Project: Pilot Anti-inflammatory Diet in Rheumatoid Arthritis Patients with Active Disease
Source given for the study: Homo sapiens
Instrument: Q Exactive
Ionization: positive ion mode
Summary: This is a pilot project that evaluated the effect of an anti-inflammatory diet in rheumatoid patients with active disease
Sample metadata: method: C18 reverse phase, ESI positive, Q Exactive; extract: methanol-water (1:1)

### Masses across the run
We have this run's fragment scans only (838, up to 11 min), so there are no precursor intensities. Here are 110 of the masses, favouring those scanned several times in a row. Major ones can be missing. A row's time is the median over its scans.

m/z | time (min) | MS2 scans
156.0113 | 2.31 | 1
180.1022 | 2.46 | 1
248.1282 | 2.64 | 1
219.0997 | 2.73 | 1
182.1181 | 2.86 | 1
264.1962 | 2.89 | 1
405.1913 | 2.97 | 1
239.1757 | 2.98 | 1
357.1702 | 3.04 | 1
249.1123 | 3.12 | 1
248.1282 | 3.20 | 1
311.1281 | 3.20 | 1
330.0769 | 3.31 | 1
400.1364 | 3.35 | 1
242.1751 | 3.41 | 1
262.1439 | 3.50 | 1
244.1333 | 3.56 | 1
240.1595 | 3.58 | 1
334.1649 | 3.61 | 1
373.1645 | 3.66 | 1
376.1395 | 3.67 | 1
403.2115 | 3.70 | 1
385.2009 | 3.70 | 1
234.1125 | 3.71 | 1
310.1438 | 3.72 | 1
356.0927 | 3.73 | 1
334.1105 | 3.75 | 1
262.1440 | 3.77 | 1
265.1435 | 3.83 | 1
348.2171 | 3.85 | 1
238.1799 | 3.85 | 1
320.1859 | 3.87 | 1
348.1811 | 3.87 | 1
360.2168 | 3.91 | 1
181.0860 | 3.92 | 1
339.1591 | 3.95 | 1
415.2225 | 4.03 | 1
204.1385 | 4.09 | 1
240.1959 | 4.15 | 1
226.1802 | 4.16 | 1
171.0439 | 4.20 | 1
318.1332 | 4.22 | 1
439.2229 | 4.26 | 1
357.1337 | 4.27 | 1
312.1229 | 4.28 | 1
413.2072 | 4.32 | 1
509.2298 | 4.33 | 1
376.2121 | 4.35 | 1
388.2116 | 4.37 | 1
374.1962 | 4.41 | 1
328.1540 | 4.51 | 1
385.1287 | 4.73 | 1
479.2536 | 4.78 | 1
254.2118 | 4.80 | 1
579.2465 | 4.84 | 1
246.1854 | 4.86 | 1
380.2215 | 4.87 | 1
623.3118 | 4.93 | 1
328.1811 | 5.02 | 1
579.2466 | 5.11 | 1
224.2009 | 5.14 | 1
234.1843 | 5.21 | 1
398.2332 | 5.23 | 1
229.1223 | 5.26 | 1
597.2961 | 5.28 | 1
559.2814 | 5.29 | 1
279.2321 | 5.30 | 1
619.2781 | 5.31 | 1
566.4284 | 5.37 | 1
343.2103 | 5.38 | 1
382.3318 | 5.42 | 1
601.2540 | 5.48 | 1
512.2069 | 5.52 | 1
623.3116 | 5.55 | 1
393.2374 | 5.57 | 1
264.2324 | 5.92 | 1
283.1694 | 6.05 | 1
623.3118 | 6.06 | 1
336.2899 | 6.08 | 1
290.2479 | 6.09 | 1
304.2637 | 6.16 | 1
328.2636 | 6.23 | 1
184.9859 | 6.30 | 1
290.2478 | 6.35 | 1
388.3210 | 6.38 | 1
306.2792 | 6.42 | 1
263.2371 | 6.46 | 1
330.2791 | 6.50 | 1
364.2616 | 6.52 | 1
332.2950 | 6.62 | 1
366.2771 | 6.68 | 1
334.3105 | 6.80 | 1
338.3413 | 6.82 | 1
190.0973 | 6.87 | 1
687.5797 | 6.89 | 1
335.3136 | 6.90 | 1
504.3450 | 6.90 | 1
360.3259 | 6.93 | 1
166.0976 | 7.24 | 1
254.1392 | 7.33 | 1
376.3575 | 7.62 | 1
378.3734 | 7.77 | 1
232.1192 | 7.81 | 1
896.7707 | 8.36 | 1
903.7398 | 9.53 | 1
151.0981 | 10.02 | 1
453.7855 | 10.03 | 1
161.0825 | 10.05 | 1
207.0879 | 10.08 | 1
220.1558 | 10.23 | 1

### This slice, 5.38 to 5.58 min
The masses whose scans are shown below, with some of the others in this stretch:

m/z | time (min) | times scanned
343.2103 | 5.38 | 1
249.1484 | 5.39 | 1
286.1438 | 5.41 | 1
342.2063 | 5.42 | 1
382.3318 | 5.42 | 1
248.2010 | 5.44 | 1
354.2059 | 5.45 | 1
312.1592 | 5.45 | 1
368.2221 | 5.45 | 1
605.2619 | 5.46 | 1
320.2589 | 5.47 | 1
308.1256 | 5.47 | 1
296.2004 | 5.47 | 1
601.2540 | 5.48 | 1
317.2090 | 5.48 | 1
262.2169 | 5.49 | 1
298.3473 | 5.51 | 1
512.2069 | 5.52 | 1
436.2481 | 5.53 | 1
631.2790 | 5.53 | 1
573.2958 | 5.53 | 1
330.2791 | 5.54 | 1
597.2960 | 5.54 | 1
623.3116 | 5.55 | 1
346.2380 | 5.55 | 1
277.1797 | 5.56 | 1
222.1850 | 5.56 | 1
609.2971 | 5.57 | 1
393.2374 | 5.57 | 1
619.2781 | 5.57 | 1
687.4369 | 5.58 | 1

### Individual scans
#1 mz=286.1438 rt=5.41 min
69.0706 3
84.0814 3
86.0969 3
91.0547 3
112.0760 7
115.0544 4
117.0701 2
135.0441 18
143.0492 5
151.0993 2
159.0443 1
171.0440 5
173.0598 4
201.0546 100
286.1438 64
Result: [M+H]+, C17H19NO3, O=C(C=CC=Cc1ccc2c(c1)OCO2)N1CCCCC1, Piperine [level 2]. (Alkaloids and derivatives).
Peak assignments:
  69.0706 C5H9+
  84.0814 C5H10N+ tetrahydropyridinium (piperidine type)
  86.0969 C5H12N+
  112.0760 C6H10NO+
  115.0544 C9H7+
  135.0441 C8H7O2+
  143.0492 C10H7O+
  159.0443 C10H7O2+
  171.0440 C11H7O2+
  173.0598 C11H9O2+
  201.0546 C12H9O3+
  286.1438 C17H20NO3+ (precursor)

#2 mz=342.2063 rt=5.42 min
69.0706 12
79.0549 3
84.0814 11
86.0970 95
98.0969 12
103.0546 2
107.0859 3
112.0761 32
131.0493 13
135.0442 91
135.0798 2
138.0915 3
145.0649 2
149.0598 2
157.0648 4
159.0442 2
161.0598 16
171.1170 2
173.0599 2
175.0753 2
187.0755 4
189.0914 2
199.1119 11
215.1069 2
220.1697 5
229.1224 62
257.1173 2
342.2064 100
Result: C21H27NO3, seen as [M+H]+. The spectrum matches Pipernonaline, O=C(C=CCCCCC=Cc1ccc2c(c1)OCO2)N1CCCCC1 (MSI level 2). (Organoheterocyclic compounds / Benzodioxoles).
Peak assignments:
  69.0706 C5H9+
  79.0549 C6H7+
  84.0814 C5H10N+ tetrahydropyridinium (piperidine type)
  86.0970 C5H12N+
  98.0969 C6H12N+
  107.0859 C8H11+
  112.0761 C6H10NO+
  131.0493 C9H7O+
  135.0442 C8H7O2+
  135.0798 C9H11O+
  138.0915 C8H12NO+
  145.0649 C10H9O+
  149.0598 C9H9O2+
  157.0648 C11H9O+
  159.0442 C10H7O2+
  161.0598 C10H9O2+
  171.1170 C13H15+
  173.0599 C11H9O2+
  175.0753 C11H11O2+
  187.0755 C12H11O2+
  189.0914 C12H13O2+
  199.1119 C14H15O+
  215.1069 C14H15O2+
  220.1697 C14H22NO+
  229.1224 C15H17O2+
  257.1173 C16H17O3+
  342.2064 C21H28NO3+ (precursor)

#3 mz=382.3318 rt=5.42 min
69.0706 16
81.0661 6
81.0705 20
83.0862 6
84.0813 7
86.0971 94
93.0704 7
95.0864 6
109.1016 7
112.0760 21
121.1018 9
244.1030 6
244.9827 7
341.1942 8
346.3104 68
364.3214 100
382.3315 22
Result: Likely formula C23H43NO3 ([M+H]+, ion C23H44NO3+).
Peak assignments:
  69.0706 C5H9+
  81.0705 C6H9+
  83.0862 C6H11+
  84.0813 C5H10N+
  86.0971 C5H12N+
  93.0704 C7H9+
  95.0864 C7H11+
  109.1016 C8H13+
  112.0760 C6H10NO+
  121.1018 C9H13+
  346.3104 C23H40NO+
  364.3214 C23H42NO2+
  382.3315 C23H44NO3+ (precursor)

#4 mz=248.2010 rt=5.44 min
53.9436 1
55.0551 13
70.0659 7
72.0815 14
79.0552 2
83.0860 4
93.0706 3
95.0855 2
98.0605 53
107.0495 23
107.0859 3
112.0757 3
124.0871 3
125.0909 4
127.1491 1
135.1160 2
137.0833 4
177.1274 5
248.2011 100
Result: Likely formula C16H25NO ([M+H]+, ion C16H26NO+).
Peak assignments:
  55.0551 C4H7+
  70.0659 C4H8N+
  72.0815 C4H10N+
  83.0860 C6H11+
  93.0706 C7H9+
  98.0605 C5H8NO+
  107.0495 C7H7O+
  107.0859 C8H11+
  112.0757 C6H10NO+
  177.1274 C12H17O+
  248.2011 C16H26NO+ (precursor)

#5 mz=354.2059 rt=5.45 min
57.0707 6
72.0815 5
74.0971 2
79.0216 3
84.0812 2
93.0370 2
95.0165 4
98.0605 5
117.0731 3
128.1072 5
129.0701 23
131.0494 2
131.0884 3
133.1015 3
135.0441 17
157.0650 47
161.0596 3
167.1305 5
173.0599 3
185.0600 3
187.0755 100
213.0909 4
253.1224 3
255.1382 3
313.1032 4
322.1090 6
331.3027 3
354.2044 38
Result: Composition C22H28NO3+; not identified further. Likely class: Benzodioxoles.
Peak assignments:
  57.0707 C4H9+
  72.0815 C4H10N+
  98.0605 C5H8NO+
  128.1072 C7H14NO+
  129.0701 C10H9+
  135.0441 C8H7O2+
  157.0650 C11H9O+
  187.0755 C12H11O2+
  354.2044 C22H28NO3+ (precursor)

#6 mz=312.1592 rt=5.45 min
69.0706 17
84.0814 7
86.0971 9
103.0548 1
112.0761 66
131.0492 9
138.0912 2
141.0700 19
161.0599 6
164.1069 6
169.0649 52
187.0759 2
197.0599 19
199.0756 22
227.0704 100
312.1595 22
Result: Likely Piperettine, O=C(C=CC=CC=Cc1ccc2c(c1)OCO2)N1CCCCC1 (C19H21NO3, [M+H]+). Likely class: Benzodioxoles.
Peak assignments:
  69.0706 C5H9+
  84.0814 C5H10N+ tetrahydropyridinium (piperidine type)
  86.0971 C5H12N+
  112.0761 C6H10NO+
  131.0492 C9H7O+
  141.0700 C11H9+
  161.0599 C10H9O2+
  164.1069 C10H14NO+
  169.0649 C12H9O+
  197.0599 C13H9O2+
  199.0756 C13H11O2+
  227.0704 C14H11O3+
  312.1595 C19H22NO3+ (precursor)
Chance of each structure for C19H21NO3 [M+H]+:
  Piperettine, O=C(C=CC=CC=Cc1ccc2c(c1)OCO2)N1CCCCC1 (72%)
  none of these (28%)

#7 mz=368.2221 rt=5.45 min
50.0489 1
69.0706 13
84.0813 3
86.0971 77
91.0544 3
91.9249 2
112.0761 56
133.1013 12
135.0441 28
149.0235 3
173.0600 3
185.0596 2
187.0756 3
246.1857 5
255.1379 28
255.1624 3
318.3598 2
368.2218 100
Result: Composition C23H30NO3+; not identified further. Likely class: Benzodioxoles.
Peak assignments:
  69.0706 C5H9+
  86.0971 C5H12N+
  91.0544 C7H7+
  112.0761 C6H10NO+
  133.1013 C10H13+
  135.0441 C8H7O2+
  246.1857 C16H24NO+
  255.1379 C17H19O2+
  368.2218 C23H30NO3+ (precursor)

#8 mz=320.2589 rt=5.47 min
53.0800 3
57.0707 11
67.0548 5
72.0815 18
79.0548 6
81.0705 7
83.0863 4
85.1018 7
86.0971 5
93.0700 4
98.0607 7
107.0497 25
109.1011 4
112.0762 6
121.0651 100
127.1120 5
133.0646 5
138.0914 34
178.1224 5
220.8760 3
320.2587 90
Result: Level 3: C20H33NO2 | [M+H]+ | CCCCCCCCCCCC(=O)NCCc1ccc(O)cc1 or isomer Chain isomers are possible.
Peak assignments:
  57.0707 C4H9+
  67.0548 C5H7+
  81.0705 C6H9+
  83.0863 C6H11+
  85.1018 C6H13+
  93.0700 C7H9+
  109.1011 C8H13+
  121.0651 C8H9O+
  138.0914 C8H12NO+
  320.2587 C20H34NO2+ (precursor)

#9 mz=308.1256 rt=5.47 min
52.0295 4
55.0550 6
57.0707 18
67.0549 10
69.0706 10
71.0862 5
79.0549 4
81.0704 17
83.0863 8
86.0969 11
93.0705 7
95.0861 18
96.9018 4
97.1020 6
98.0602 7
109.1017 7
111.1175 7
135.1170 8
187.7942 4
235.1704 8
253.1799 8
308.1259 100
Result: Likely Piperine, O=C(C=CC=Cc1ccc2c(c1)OCO2)N1CCCCC1 (C17H19NO3, [M+Na]+). Likely class: Benzodioxoles. This ion alone may not settle the call.
Peak assignments:
  55.0550 C4H7+
  57.0707 C4H9+
  67.0549 C5H7+
  69.0706 C5H9+
  71.0862 C5H11+
  79.0549 C6H7+
  81.0704 C6H9+
  83.0863 C6H11+
  86.0969 C5H12N+
  93.0705 C7H9+
  95.0861 C7H11+
  97.1020 C7H13+
  98.0602 C5H8NO+
  109.1017 C8H13+
  111.1175 C8H15+
  135.1170 C10H15+
  308.1259 C17H19NNaO3+ (precursor)

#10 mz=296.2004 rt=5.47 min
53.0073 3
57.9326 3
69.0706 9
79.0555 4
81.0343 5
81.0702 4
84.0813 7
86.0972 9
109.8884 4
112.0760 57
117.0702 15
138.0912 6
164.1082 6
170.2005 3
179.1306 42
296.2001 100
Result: Tentative formulas, best first: C20H26NO+, score 0.78. The first would be C20H25NO as [M+H]+. Assuming C20H26NO+: assigned product ions: 164.1082 C10H14NO+, 138.0912 C8H12NO+, 117.0702 C9H9+, 112.0760 C6H10NO+, 86.0972 C5H12N+, 84.0813 C5H10N+, 81.0702 C6H9+, 81.0343 C5H5O+, 69.0706 C5H9+. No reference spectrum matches.

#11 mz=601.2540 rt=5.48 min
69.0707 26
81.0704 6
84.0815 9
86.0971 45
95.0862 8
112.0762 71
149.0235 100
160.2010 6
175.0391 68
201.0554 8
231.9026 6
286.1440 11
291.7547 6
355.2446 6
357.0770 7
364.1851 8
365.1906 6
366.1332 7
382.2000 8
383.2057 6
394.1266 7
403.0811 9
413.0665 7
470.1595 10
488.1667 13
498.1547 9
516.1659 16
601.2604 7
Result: Likely formula C34H36N2O8 ([M+H]+, ion C34H37N2O8+). Likely class: Benzodioxoles.
Peak assignments:
  69.0707 C5H9+
  81.0704 C6H9+
  84.0815 C5H10N+
  86.0971 C5H12N+
  95.0862 C7H11+
  112.0762 C6H10NO+
  149.0235 C8H5O3+
  175.0391 C10H7O3+
  201.0554 C12H9O3+
  286.1440 C17H20NO3+
  357.0770 C22H13O5+
  365.1906 C27H25O+
  366.1332 C21H20NO5+
  403.0811 C23H15O7+
  413.0665 C24H13O7+
  470.1595 C28H24NO6+
  498.1547 C29H24NO7+
  516.1659 C29H26NO8+
  601.2604 C34H37N2O8+ (precursor)

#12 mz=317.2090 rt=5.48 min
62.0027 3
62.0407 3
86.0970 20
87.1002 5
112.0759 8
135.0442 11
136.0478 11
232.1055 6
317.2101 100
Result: Small ions: 112.0759 C6H10NO+, 86.0970 C5H12N+. Formula: undetermined. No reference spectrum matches.

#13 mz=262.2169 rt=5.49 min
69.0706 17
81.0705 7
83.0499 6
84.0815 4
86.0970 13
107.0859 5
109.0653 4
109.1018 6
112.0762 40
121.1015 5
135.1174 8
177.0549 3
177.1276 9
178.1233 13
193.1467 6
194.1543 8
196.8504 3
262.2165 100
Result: Likely formula C17H27NO ([M+H]+, ion C17H28NO+).
Peak assignments:
  69.0706 C5H9+
  81.0705 C6H9+
  83.0499 C5H7O+
  84.0815 C5H10N+
  86.0970 C5H12N+
  107.0859 C8H11+
  109.0653 C7H9O+
  109.1018 C8H13+
  112.0762 C6H10NO+
  121.1015 C9H13+
  135.1174 C10H15+
  177.1276 C12H17O+
  178.1233 C11H16NO+
  193.1467 C12H19NO+•
  194.1543 C12H20NO+
  262.2165 C17H28NO+ (precursor)
Chance of each structure for C17H27NO [M+H]+:
  5,9-dimethyl-1-piperidin-1-yldeca-2,4,8-trien-1-one, CC(C)=CCCC(C)=CC=CC(=O)N1CCCCC1 (39%)
  CC1=C(C=CC(=O)N2CCCCC2)C(C)(C)CCC1 (7%)
  CC1C=C(C=CC(=O)N2CCCCC2)C(C)(C)CC1 (4%)
  none of these (50%)

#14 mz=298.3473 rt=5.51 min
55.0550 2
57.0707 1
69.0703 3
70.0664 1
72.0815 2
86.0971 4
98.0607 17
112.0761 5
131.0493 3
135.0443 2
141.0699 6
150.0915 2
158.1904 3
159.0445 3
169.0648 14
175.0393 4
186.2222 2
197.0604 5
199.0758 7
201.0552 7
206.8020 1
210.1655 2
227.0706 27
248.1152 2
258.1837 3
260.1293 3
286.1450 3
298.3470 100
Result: Small ions: 158.1904 C10H24N+, 98.0607 C5H8NO+, 86.0971 C5H12N+, 69.0703 C5H9+. Formula: undetermined. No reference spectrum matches.

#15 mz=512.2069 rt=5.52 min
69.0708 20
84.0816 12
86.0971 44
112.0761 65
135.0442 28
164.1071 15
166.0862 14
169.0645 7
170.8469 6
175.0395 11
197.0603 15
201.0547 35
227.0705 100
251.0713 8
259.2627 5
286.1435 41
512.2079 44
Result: Tentative formulas, best first: C31H30NO6+, score 0.82. Assuming C31H30NO6+: fragments: 286.1435 C17H20NO3+, 251.0713 C16H11O3+, 227.0705 C14H11O3+, 201.0547 C12H9O3+, 197.0603 C13H9O2+, 175.0395 C10H7O3+, 169.0645 C12H9O+, 166.0862 C9H12NO2+, 164.1071 C10H14NO+, 135.0442 C8H7O2+, 112.0761 C6H10NO+, 86.0971 C5H12N+, 84.0816 C5H10N+, 69.0708 C5H9+. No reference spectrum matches.

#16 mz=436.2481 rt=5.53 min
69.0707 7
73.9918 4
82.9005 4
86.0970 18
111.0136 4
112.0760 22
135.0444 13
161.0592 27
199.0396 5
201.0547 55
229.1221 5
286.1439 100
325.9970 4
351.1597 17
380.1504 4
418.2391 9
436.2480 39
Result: Composition C27H34NO4+; not identified further.
Peak assignments:
  69.0707 C5H9+
  86.0970 C5H12N+
  112.0760 C6H10NO+
  135.0444 C8H7O2+
  161.0592 C10H9O2+
  199.0396 C12H7O3+
  201.0547 C12H9O3+
  229.1221 C15H17O2+
  286.1439 C17H20NO3+
  351.1597 C22H23O4+
  418.2391 C27H32NO3+
  436.2480 C27H34NO4+ (precursor)

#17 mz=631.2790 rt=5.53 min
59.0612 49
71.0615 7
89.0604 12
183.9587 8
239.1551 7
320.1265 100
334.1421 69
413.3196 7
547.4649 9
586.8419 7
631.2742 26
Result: Likely formula C37H40N2O6 ([M+Na]+, ion C37H40N2NaO6+). Likely class: Organooxygen compounds.
Peak assignments:
  59.0612 C2H7N2+
  71.0615 C3H7N2+
  239.1551 C16H19N2+
  320.1265 C18H19NNaO3+
  334.1421 C19H21NNaO3+
  631.2742 C37H40N2NaO6+ (precursor)
Chance of each structure for C37H40N2O6 [M+Na]+:
  tubocurarine, COc1cc2c3cc1Oc1cc(ccc1O)CC1c4c(cc(OC)c([O-])c4Oc4ccc(cc4)CC3N(C)CC2)CC[N+]1(C)C (15%)
  none of these (85%)

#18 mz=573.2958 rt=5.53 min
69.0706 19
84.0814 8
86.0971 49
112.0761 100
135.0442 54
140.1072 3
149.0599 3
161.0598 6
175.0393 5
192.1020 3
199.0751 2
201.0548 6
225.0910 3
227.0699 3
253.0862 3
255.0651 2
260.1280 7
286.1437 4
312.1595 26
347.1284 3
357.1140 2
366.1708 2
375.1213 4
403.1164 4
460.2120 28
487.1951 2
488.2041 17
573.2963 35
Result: Likely formula C34H40N2O6 ([M+H]+, ion C34H41N2O6+). Likely class: Benzodioxoles.
Peak assignments:
  69.0706 C5H9+
  84.0814 C5H10N+
  86.0971 C5H12N+
  112.0761 C6H10NO+
  135.0442 C8H7O2+
  161.0598 C10H9O2+
  175.0393 C10H7O3+
  201.0548 C12H9O3+
  260.1280 C15H18NO3+
  286.1437 C17H20NO3+
  312.1595 C19H22NO3+
  460.2120 C28H30NO5+
  573.2963 C34H41N2O6+ (precursor)

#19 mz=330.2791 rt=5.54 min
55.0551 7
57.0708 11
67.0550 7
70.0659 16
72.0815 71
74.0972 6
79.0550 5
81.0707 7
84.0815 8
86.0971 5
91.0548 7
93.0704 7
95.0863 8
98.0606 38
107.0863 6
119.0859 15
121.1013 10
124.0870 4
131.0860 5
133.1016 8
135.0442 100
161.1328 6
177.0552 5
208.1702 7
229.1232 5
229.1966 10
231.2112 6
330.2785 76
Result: Best ion formula, uncertain: C22H36NO+.
Peak assignments:
  55.0551 C4H7+
  57.0708 C4H9+
  67.0550 C5H7+
  70.0659 C4H8N+
  72.0815 C4H10N+
  74.0972 C4H12N+
  79.0550 C6H7+
  81.0707 C6H9+
  84.0815 C5H10N+
  86.0971 C5H12N+
  91.0548 C7H7+
  93.0704 C7H9+
  95.0863 C7H11+
  98.0606 C5H8NO+
  107.0863 C8H11+
  119.0859 C9H11+
  121.1013 C9H13+
  131.0860 C10H11+
  133.1016 C10H13+
  161.1328 C12H17+
  208.1702 C13H22NO+
  231.2112 C17H27+
  330.2785 C22H36NO+ (precursor)

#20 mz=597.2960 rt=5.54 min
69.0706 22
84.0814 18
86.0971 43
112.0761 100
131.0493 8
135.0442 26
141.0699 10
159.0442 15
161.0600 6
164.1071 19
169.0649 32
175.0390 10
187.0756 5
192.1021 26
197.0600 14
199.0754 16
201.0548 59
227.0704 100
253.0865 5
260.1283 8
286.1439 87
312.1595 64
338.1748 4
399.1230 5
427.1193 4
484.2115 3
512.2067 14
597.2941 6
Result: Likely formula C36H40N2O6 ([M+H]+, ion C36H41N2O6+). Likely class: Benzodioxoles.
Peak assignments:
  69.0706 C5H9+
  84.0814 C5H10N+
  86.0971 C5H12N+
  112.0761 C6H10NO+
  131.0493 C9H7O+
  135.0442 C8H7O2+
  141.0699 C11H9+
  159.0442 C10H7O2+
  161.0600 C10H9O2+
  164.1071 C10H14NO+
  169.0649 C12H9O+
  175.0390 C10H7O3+
  187.0756 C12H11O2+
  192.1021 C11H14NO2+
  197.0600 C13H9O2+
  199.0754 C13H11O2+
  201.0548 C12H9O3+
  227.0704 C14H11O3+
  253.0865 C16H13O3+
  260.1283 C15H18NO3+
  286.1439 C17H20NO3+
  312.1595 C19H22NO3+
  338.1748 C21H24NO3+
  399.1230 C25H19O5+
  427.1193 C26H19O6+
  512.2067 C31H30NO6+
  597.2941 C36H41N2O6+ (precursor)
Chance of each structure for C36H40N2O6 [M+H]+:
  O=C(C1C=CC(C=Cc2ccc3c(c2)OCO3)C(C=Cc2ccc3c(c2)OCO3)C1C(=O)N1CCCCC1)N1CCCCC1 (7%)
  Pipercyclobutanamide B, O=C(C=CC1C(C=CC=Cc2ccc3c(c2)OCO3)C(C(=O)N2CCCCC2)C1c1ccc2c(c1)OCO2)N1CCCCC1 (5%)
  O=C(C=CC1C(C=Cc2ccc3c(c2)OCO3)C(C=Cc2ccc3c(c2)OCO3)C1C(=O)N1CCCCC1)N1CCCCC1 (4%)
  O=C(C=CC1C(C=Cc2ccc3c(c2)OCO3)C(C=CC(=O)N2CCCCC2)C1c1ccc2c(c1)OCO2)N1CCCCC1 (in silico) (4%)
  none of these (80%)

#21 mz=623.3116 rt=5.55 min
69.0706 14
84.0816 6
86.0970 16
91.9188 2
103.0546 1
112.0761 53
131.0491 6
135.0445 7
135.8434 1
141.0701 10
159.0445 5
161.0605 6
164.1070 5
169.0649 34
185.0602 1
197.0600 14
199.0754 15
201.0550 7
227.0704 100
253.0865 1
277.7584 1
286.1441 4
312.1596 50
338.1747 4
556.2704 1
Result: Composition C38H43N2O6+; not identified further. Likely class: Benzodioxoles.
Peak assignments:
  69.0706 C5H9+
  84.0816 C5H10N+
  86.0970 C5H12N+
  112.0761 C6H10NO+
  131.0491 C9H7O+
  135.0445 C8H7O2+
  141.0701 C11H9+
  159.0445 C10H7O2+
  161.0605 C10H9O2+
  164.1070 C10H14NO+
  169.0649 C12H9O+
  197.0600 C13H9O2+
  199.0754 C13H11O2+
  201.0550 C12H9O3+
  227.0704 C14H11O3+
  286.1441 C17H20NO3+
  312.1596 C19H22NO3+

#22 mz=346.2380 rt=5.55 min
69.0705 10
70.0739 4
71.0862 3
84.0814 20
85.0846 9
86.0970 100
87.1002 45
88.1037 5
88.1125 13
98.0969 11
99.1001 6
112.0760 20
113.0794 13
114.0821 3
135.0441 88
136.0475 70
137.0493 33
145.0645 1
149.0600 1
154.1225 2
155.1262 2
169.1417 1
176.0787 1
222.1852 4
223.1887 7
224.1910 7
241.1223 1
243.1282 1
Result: Small ions: 112.0760 C6H10NO+, 98.0969 C6H12N+, 88.1125 C5H14N+, 86.0970 C5H12N+, 84.0814 C5H10N+, 69.0705 C5H9+. Formula: undetermined. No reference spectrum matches.

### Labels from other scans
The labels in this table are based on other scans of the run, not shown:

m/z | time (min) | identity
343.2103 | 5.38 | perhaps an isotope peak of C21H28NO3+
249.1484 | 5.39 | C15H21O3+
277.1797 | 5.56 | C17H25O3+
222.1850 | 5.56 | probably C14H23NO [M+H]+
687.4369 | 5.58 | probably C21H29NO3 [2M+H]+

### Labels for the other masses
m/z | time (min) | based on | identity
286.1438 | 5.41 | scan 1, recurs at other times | putatively Piperine, C17H19NO3 [M+H]+ (perhaps background, or a peak's tail)
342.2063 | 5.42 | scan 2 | putatively Pipernonaline, C21H27NO3 [M+H]+
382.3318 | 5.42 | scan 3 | probably C23H43NO3 [M+H]+
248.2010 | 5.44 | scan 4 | probably C16H25NO [M+H]+
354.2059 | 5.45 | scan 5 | C22H28NO3+
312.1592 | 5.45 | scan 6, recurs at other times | likely Piperettine, C19H21NO3 [M+H]+ (perhaps background, or a peak's tail)
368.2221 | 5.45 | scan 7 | C23H30NO3+
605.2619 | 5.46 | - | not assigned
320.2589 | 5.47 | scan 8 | tentatively CCCCCCCCCCCC(=O)NCCc1ccc(O)cc1 or an isomer, C20H33NO2 [M+H]+
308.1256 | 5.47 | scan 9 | likely Piperine, C17H19NO3 [M+Na]+
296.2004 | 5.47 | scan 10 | not assigned
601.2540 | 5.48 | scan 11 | probably C34H36N2O8 [M+H]+
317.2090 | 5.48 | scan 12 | not assigned
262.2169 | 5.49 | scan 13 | probably C17H27NO [M+H]+
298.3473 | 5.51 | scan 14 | not assigned
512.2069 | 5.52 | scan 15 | not assigned
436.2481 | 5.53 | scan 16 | C27H34NO4+
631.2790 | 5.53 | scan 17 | probably C37H40N2O6 [M+Na]+
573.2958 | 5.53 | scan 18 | probably C34H40N2O6 [M+H]+
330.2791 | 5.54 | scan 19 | tentatively C22H36NO+
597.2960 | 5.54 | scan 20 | probably C36H40N2O6 [M+H]+
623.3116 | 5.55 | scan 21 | C38H43N2O6+
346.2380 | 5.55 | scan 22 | not assigned
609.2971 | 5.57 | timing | probably [M+H]+ of the molecule that gives 631.2790 (C37H40N2O6)
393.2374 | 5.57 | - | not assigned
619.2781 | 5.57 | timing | probably [M+Na]+ of the molecule that gives 597.2960 (C36H40N2O6)

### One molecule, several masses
- At 5.53 min, 2 masses probably come from one molecule, C37H40N2O6: 631.2790 [M+Na]+ and 609.2971 [M+H]+.
- At 5.54 min, 2 masses probably come from one molecule, C36H40N2O6: 597.2960 [M+H]+ and 619.2781 [M+Na]+.